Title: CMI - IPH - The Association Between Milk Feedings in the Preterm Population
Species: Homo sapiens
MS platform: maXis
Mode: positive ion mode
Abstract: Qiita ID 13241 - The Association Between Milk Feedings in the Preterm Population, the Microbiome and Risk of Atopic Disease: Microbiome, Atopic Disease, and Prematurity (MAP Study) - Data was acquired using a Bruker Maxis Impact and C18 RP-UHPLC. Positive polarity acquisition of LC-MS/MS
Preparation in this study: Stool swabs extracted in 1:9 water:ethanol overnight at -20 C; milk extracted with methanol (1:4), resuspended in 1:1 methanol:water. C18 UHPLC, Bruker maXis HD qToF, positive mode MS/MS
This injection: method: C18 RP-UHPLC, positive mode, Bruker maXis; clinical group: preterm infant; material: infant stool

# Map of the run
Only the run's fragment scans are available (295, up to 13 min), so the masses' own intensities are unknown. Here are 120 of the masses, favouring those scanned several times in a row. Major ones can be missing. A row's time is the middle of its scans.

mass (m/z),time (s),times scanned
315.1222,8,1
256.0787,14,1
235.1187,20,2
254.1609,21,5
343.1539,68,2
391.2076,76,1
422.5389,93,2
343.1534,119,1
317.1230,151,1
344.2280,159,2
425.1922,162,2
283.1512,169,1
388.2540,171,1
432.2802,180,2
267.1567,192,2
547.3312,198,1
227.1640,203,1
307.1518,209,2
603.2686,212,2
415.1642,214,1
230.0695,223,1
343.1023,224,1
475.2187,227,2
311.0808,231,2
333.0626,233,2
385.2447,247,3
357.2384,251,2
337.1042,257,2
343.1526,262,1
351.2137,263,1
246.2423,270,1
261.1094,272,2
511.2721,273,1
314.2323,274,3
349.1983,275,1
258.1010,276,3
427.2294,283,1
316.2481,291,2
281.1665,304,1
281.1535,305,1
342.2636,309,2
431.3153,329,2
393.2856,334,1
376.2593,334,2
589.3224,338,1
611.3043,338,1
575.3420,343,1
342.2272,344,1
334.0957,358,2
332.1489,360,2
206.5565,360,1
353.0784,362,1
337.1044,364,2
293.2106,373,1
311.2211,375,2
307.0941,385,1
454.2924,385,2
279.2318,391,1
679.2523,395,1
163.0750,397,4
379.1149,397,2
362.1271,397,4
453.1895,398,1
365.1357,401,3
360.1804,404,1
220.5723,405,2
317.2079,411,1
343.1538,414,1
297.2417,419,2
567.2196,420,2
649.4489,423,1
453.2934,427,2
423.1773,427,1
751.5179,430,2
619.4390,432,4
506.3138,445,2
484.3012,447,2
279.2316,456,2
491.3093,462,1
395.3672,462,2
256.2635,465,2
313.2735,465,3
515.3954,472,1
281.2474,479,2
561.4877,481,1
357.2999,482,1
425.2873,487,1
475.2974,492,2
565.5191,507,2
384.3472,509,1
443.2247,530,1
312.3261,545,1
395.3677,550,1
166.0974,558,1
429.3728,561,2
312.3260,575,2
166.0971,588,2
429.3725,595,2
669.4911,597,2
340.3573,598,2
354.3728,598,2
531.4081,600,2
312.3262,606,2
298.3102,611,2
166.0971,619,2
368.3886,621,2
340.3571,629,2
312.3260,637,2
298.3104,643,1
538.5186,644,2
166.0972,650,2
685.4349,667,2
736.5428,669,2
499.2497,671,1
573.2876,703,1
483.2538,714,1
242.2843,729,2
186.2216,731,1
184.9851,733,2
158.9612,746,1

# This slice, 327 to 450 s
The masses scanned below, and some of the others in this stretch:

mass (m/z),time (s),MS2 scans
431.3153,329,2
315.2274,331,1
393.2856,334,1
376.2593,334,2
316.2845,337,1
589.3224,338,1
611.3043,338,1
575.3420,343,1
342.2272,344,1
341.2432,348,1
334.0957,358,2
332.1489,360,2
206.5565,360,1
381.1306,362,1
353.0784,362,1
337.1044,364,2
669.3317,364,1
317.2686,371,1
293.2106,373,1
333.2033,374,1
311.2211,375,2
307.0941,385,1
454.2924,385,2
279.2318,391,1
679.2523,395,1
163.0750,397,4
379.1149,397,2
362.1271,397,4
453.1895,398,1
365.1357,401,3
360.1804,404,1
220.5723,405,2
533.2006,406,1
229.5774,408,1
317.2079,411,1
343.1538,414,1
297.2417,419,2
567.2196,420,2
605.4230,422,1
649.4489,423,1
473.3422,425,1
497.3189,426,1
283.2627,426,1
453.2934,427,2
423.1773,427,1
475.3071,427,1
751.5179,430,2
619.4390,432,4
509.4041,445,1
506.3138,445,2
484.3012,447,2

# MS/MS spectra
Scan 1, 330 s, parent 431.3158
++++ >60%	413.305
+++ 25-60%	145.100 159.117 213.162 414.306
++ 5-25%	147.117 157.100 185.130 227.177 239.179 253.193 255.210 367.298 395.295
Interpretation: [M+H-2H2O]+ of C27H46O6; probably CC(CCCC(CO)C(=O)O)C1CCC2C3C(O)CC4CC(O)CCC4(C)C3CC(O)C12C or a near isomer. Confidence 0.88. Likely class: Steroids and steroid derivatives.
Chance of each structure for C27H46O6 [M+H-2H2O]+:
0.31 CC(CCCC(CO)C(=O)O)C1CCC2C3C(O)CC4CC(O)CCC4(C)C3CC(O)C12C
0.07 CC(CCC(O)C(C)C(=O)O)C1CCC2C3C(O)CC4CC(O)CCC4(C)C3CC(O)C12C
0.04 CC(CC(O)CC(C)C1CCC2C3C(O)CC4CC(O)CCC4(C)C3CC(O)C12C)C(=O)O
0.58 none of these

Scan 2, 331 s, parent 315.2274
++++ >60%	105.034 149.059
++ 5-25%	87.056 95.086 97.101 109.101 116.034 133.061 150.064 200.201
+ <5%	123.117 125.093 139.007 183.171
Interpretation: Tentative composition C16H31N2O4+. The call may need more than this one scan. Confidence 0.74.

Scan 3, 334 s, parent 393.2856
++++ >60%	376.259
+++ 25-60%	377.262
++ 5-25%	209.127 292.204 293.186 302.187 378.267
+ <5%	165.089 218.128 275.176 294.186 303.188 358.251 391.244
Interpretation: Tentatively CC(C)(C)C(=O)Nc1cc(NC(=O)C(C)(C)C)cc(NC(=O)C(C)(C)C)c1 (C21H33N3O3, [M+NH4]+). Confidence 0.67.
Chance of each structure for C21H33N3O3 [M+NH4]+:
0.67 CC(C)(C)C(=O)Nc1cc(NC(=O)C(C)(C)C)cc(NC(=O)C(C)(C)C)c1
0.05 N-[3,5-bis(2-methylbutanoylamino)phenyl]-2-methylbutanamide, CCC(C)C(=O)Nc1cc(NC(=O)C(C)CC)cc(NC(=O)C(C)CC)c1
0.28 none of these

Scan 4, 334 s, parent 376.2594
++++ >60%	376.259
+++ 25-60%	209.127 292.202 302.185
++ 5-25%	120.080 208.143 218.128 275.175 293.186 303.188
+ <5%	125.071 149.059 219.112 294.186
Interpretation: Elutes with scan 3, and the two masses fit one molecule, C21H33N3O3, as [M+NH4]+ there and [M+H]+ here. Tentatively CC(C)(C)C(=O)Nc1cc(NC(=O)C(C)(C)C)cc(NC(=O)C(C)(C)C)c1 (C21H33N3O3, [M+H]+). Confidence 0.69. Likely class: Benzene and substituted derivatives.
Chance of each structure for C21H33N3O3 [M+H]+:
0.69 CC(C)(C)C(=O)Nc1cc(NC(=O)C(C)(C)C)cc(NC(=O)C(C)(C)C)c1
0.31 none of these

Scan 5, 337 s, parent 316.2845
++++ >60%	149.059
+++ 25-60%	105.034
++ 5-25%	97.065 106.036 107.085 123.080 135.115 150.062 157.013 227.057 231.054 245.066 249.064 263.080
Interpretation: Ion formula C18H38NO3+; adduct and structure open. This scan alone may not settle the call.

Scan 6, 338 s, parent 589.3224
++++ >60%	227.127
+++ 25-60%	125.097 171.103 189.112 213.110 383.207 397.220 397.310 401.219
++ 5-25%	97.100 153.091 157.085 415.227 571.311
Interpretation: Tentative composition C29H49O12+.

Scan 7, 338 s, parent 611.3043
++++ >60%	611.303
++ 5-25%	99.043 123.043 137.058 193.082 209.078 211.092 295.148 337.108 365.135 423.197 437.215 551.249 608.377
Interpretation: Ion formula C29H48NaO12+; adduct and structure open. This ion alone may not settle the call.

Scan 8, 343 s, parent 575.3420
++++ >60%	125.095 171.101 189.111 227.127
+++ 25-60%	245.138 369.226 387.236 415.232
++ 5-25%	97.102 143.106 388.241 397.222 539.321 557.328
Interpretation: Tentative composition C29H51O11+.

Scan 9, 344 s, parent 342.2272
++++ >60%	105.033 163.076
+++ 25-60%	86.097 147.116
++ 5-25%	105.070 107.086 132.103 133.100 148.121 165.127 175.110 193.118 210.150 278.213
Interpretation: Tentative composition C18H32NO5+. Confidence 0.54.

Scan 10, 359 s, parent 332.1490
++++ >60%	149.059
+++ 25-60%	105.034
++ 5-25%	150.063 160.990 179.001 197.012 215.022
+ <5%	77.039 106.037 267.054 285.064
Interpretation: [M+NH4]+ of C18H18O5, probably Diethylene glycol dibenzoate, O=C(OCCOCCOC(=O)c1ccccc1)c1ccccc1. Confidence 0.88. Likely class: Benzene and substituted derivatives.
Chance of each structure for C18H18O5 [M+NH4]+:
0.88 Diethylene glycol dibenzoate, O=C(OCCOCCOC(=O)c1ccccc1)c1ccccc1
0.12 none of these

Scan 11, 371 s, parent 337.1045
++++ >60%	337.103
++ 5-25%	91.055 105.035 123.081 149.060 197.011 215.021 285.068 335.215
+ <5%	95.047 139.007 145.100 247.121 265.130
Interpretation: This mass peaks at the same time as that of scan 10, and the two masses fit one molecule, C18H18O5, as [M+NH4]+ there and [M+Na]+ here. The ion is then C18H18NaO5+.

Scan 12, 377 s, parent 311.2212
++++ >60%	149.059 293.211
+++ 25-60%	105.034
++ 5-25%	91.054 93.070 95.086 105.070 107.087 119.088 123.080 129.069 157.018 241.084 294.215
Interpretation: Ion C18H31O4+, likely [M+H]+ of C18H30O4; structure open. Confidence 0.85.

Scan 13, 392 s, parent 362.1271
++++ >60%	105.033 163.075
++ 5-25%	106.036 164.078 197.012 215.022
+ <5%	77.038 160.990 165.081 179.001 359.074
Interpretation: Ranked ion formulas (unconfirmed): C15H24NO7S+, score 0.30.

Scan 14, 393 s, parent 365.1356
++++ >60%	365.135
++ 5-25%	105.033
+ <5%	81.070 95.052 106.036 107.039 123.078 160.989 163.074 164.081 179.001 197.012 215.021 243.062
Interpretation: Tentatively Di(propylene glycol) dibenzoate, CC(COCC(C)OC(=O)c1ccccc1)OC(=O)c1ccccc1 (C20H22O5, [M+Na]+).

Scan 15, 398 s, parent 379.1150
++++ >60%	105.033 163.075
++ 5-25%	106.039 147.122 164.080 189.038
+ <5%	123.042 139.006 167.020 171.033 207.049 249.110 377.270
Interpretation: Ion C20H20NaO6+, likely [M+Na]+ of C20H20O6; structure open. Confidence 0.79. Likely class: Benzene and substituted derivatives.
Chance of each structure for C20H20O6 [M+Na]+:
0.06 CC(COC(=O)C(C)OC(=O)c1ccccc1)OC(=O)c1ccccc1 (in silico)
0.04 CC(COC(=O)c1ccccc1)OC(=O)C(C)OC(=O)c1ccccc1 (in silico)
0.90 none of these

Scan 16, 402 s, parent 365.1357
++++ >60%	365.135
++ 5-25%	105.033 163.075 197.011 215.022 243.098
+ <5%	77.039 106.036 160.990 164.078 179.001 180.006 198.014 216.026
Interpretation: Tentatively Di(propylene glycol) dibenzoate, CC(COCC(C)OC(=O)c1ccccc1)OC(=O)c1ccccc1 (C20H22O5, [M+Na]+). Confidence 0.55. Likely class: Benzene and substituted derivatives.
Chance of each structure for C20H22O5 [M+Na]+:
0.55 Di(propylene glycol) dibenzoate, CC(COCC(C)OC(=O)c1ccccc1)OC(=O)c1ccccc1
0.16 2-(2-benzoyloxypropoxy)propyl benzoate, CC(COC(=O)c1ccccc1)OCC(C)OC(=O)c1ccccc1
0.07 2-(1-benzoyloxypropan-2-yloxy)propyl benzoate, CC(COC(=O)c1ccccc1)OC(C)COC(=O)c1ccccc1
0.22 none of these

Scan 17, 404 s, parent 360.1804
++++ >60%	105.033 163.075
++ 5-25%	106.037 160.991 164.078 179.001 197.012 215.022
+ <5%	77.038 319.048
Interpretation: Comes out with scan 14, and the two masses fit one molecule, C20H22O5, as [M+Na]+ there and [M+NH4]+ here. Tentatively Di(propylene glycol) dibenzoate, CC(COCC(C)OC(=O)c1ccccc1)OC(=O)c1ccccc1 (C20H22O5, [M+NH4]+). Confidence 0.62.
Chance of each structure for C20H22O5 [M+NH4]+:
0.62 Di(propylene glycol) dibenzoate, CC(COCC(C)OC(=O)c1ccccc1)OC(=O)c1ccccc1
0.14 2-(2-benzoyloxypropoxy)propyl benzoate, CC(COC(=O)c1ccccc1)OCC(C)OC(=O)c1ccccc1
0.06 2-(1-benzoyloxypropan-2-yloxy)propyl benzoate, CC(COC(=O)c1ccccc1)OC(C)COC(=O)c1ccccc1
0.04 3-(3-benzoyloxypropoxy)propyl benzoate, O=C(OCCCOCCCOC(=O)c1ccccc1)c1ccccc1
0.14 none of these

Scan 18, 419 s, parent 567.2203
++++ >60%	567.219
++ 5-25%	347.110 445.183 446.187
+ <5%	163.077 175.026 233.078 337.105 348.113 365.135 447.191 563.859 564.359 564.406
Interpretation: Ion C29H36NaO10+, likely [M+Na]+ of C29H36O10; structure open. Confidence 0.81.

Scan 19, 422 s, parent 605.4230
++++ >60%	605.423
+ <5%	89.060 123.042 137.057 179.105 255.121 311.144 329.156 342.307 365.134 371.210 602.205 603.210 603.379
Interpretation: Tentative composition C30H62NaO10+.

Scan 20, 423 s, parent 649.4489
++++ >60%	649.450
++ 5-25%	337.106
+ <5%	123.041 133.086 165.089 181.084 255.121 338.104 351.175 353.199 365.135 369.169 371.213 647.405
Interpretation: Fragments with one fitting formula: 133.086 C6H13O3+.

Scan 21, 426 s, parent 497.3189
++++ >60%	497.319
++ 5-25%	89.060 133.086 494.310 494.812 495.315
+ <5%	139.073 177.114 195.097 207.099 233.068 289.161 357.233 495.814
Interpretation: Fragments with one fitting formula: 133.086 C6H13O3+.

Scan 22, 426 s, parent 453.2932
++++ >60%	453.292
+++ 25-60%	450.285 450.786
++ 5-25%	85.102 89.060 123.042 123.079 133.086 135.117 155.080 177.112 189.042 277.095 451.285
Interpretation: Fragments with one fitting formula: 135.117 C10H15+, 133.086 C6H13O3+.

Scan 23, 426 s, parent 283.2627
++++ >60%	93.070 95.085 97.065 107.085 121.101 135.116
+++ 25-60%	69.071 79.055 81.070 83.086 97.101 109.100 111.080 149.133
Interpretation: Ion C18H35O2+, likely [M+H]+ of C18H34O2; structure open. Confidence 0.86.

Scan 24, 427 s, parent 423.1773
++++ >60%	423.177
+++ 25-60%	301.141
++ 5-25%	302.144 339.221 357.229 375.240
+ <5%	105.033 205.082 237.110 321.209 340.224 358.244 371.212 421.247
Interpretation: Ion C23H28NaO6+, likely [M+Na]+ of C23H28O6; structure open.

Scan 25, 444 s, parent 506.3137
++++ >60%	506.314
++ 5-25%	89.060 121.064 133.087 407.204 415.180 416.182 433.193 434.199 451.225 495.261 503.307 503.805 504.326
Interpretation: Unassigned.

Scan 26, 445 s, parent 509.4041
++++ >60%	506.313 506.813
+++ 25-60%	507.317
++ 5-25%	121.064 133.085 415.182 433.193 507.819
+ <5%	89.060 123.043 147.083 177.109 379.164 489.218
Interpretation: Ion formula C27H57O8+; adduct and structure open. This scan alone may not settle the call. Much of the strong signal is not assigned to this ion.

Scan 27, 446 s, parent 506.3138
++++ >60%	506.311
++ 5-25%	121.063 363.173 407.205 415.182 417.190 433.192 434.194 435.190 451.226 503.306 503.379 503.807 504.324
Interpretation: Unassigned.

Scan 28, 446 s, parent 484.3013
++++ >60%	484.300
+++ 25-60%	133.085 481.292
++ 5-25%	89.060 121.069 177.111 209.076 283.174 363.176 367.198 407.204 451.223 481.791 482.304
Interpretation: Fragments with one fitting formula: 133.085 C6H13O3+, 89.060 C4H9O2+.

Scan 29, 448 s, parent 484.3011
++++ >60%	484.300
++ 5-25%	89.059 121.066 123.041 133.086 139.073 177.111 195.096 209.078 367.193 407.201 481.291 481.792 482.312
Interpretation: Fragments with one fitting formula: 133.086 C6H13O3+, 89.059 C4H9O2+.

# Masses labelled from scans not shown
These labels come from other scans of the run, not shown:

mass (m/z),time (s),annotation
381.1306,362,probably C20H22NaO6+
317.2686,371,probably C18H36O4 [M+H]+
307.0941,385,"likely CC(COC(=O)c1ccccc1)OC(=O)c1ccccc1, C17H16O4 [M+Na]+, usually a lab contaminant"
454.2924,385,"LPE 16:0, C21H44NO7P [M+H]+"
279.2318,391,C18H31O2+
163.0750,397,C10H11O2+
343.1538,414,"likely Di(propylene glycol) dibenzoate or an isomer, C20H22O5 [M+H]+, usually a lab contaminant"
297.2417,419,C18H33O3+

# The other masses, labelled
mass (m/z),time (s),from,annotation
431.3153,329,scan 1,"likely CC(CCCC(CO)C(=O)O)C1CCC2C3C(O)CC4CC(O)CCC4(C)C3CC(O)C12C or an isomer, C27H46O6 [M+H-2H2O]+"
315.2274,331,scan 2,tentatively C16H31N2O4+
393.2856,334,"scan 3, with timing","probably [M+NH4]+ of the molecule that gives 376.2593 (C21H33N3O3), usually a lab contaminant"
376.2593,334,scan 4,"tentatively CC(C)(C)C(=O)Nc1cc(NC(=O)C(C)(C)C)cc(NC(=O)C(C)(C)C)c1, C21H33N3O3 [M+H]+, usually a lab contaminant"
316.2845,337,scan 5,probably C18H38NO3+
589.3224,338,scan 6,tentatively C29H49O12+
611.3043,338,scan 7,probably C29H48NaO12+
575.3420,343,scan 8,tentatively C29H51O11+
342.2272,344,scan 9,tentatively C18H32NO5+
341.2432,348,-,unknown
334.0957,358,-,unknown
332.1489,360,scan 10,"likely Diethylene glycol dibenzoate, C18H18O5 [M+NH4]+, usually a lab contaminant"
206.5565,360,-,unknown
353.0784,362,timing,"probably [M+K]+ of the molecule that gives 332.1489 (likely Diethylene glycol dibenzoate), usually a lab contaminant"
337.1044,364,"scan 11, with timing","probably [M+Na]+ of the molecule that gives 332.1489 (likely Diethylene glycol dibenzoate), usually a lab contaminant"
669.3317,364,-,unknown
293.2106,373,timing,probably [M+H-H2O]+ of the molecule that gives 311.2211 (C18H30O4)
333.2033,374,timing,probably [M+Na]+ of the molecule that gives 311.2211 (C18H30O4)
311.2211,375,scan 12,probably C18H30O4 [M+H]+
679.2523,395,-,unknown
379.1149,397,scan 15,probably C20H20O6 [M+Na]+
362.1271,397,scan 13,unknown
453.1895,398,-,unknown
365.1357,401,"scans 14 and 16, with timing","probably [M+Na]+ of the molecule that gives 360.1804 (tentatively Di(propylene glycol) dibenzoate), usually a lab contaminant"
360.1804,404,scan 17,"tentatively Di(propylene glycol) dibenzoate, C20H22O5 [M+NH4]+, usually a lab contaminant"
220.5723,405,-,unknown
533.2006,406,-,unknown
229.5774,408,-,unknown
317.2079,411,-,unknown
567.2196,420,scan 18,probably C29H36O10 [M+Na]+
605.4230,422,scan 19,tentatively C30H62NaO10+
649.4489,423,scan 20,unknown
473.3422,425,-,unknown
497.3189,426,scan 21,unknown
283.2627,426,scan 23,probably C18H34O2 [M+H]+
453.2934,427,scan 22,unknown
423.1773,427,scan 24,probably C23H28O6 [M+Na]+
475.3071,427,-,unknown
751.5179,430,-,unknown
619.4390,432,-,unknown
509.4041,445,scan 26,probably C27H57O8+ (the spectrum may be mixed)
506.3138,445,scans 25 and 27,unknown
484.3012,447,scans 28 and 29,unknown

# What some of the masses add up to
- At 334 s, 2 masses probably come from one molecule, tentatively CC(C)(C)C(=O)Nc1cc(NC(=O)C(C)(C)C)cc(NC(=O)C(C)(C)C)c1 (C21H33N3O3), usually a lab contaminant: 376.2593 [M+H]+ and 393.2856 [M+NH4]+.
- At 360 s, 3 masses probably come from one molecule, likely Diethylene glycol dibenzoate (C18H18O5), usually a lab contaminant: 332.1489 [M+NH4]+, 337.1044 [M+Na]+ and 353.0784 [M+K]+.
- At 375 s, 3 masses probably come from one molecule, C18H30O4: 311.2211 [M+H]+, 333.2033 [M+Na]+ and 293.2106 [M+H-H2O]+.
- At 404 s, 2 masses probably come from one molecule, tentatively Di(propylene glycol) dibenzoate (C20H22O5), usually a lab contaminant: 360.1804 [M+NH4]+ and 365.1357 [M+Na]+.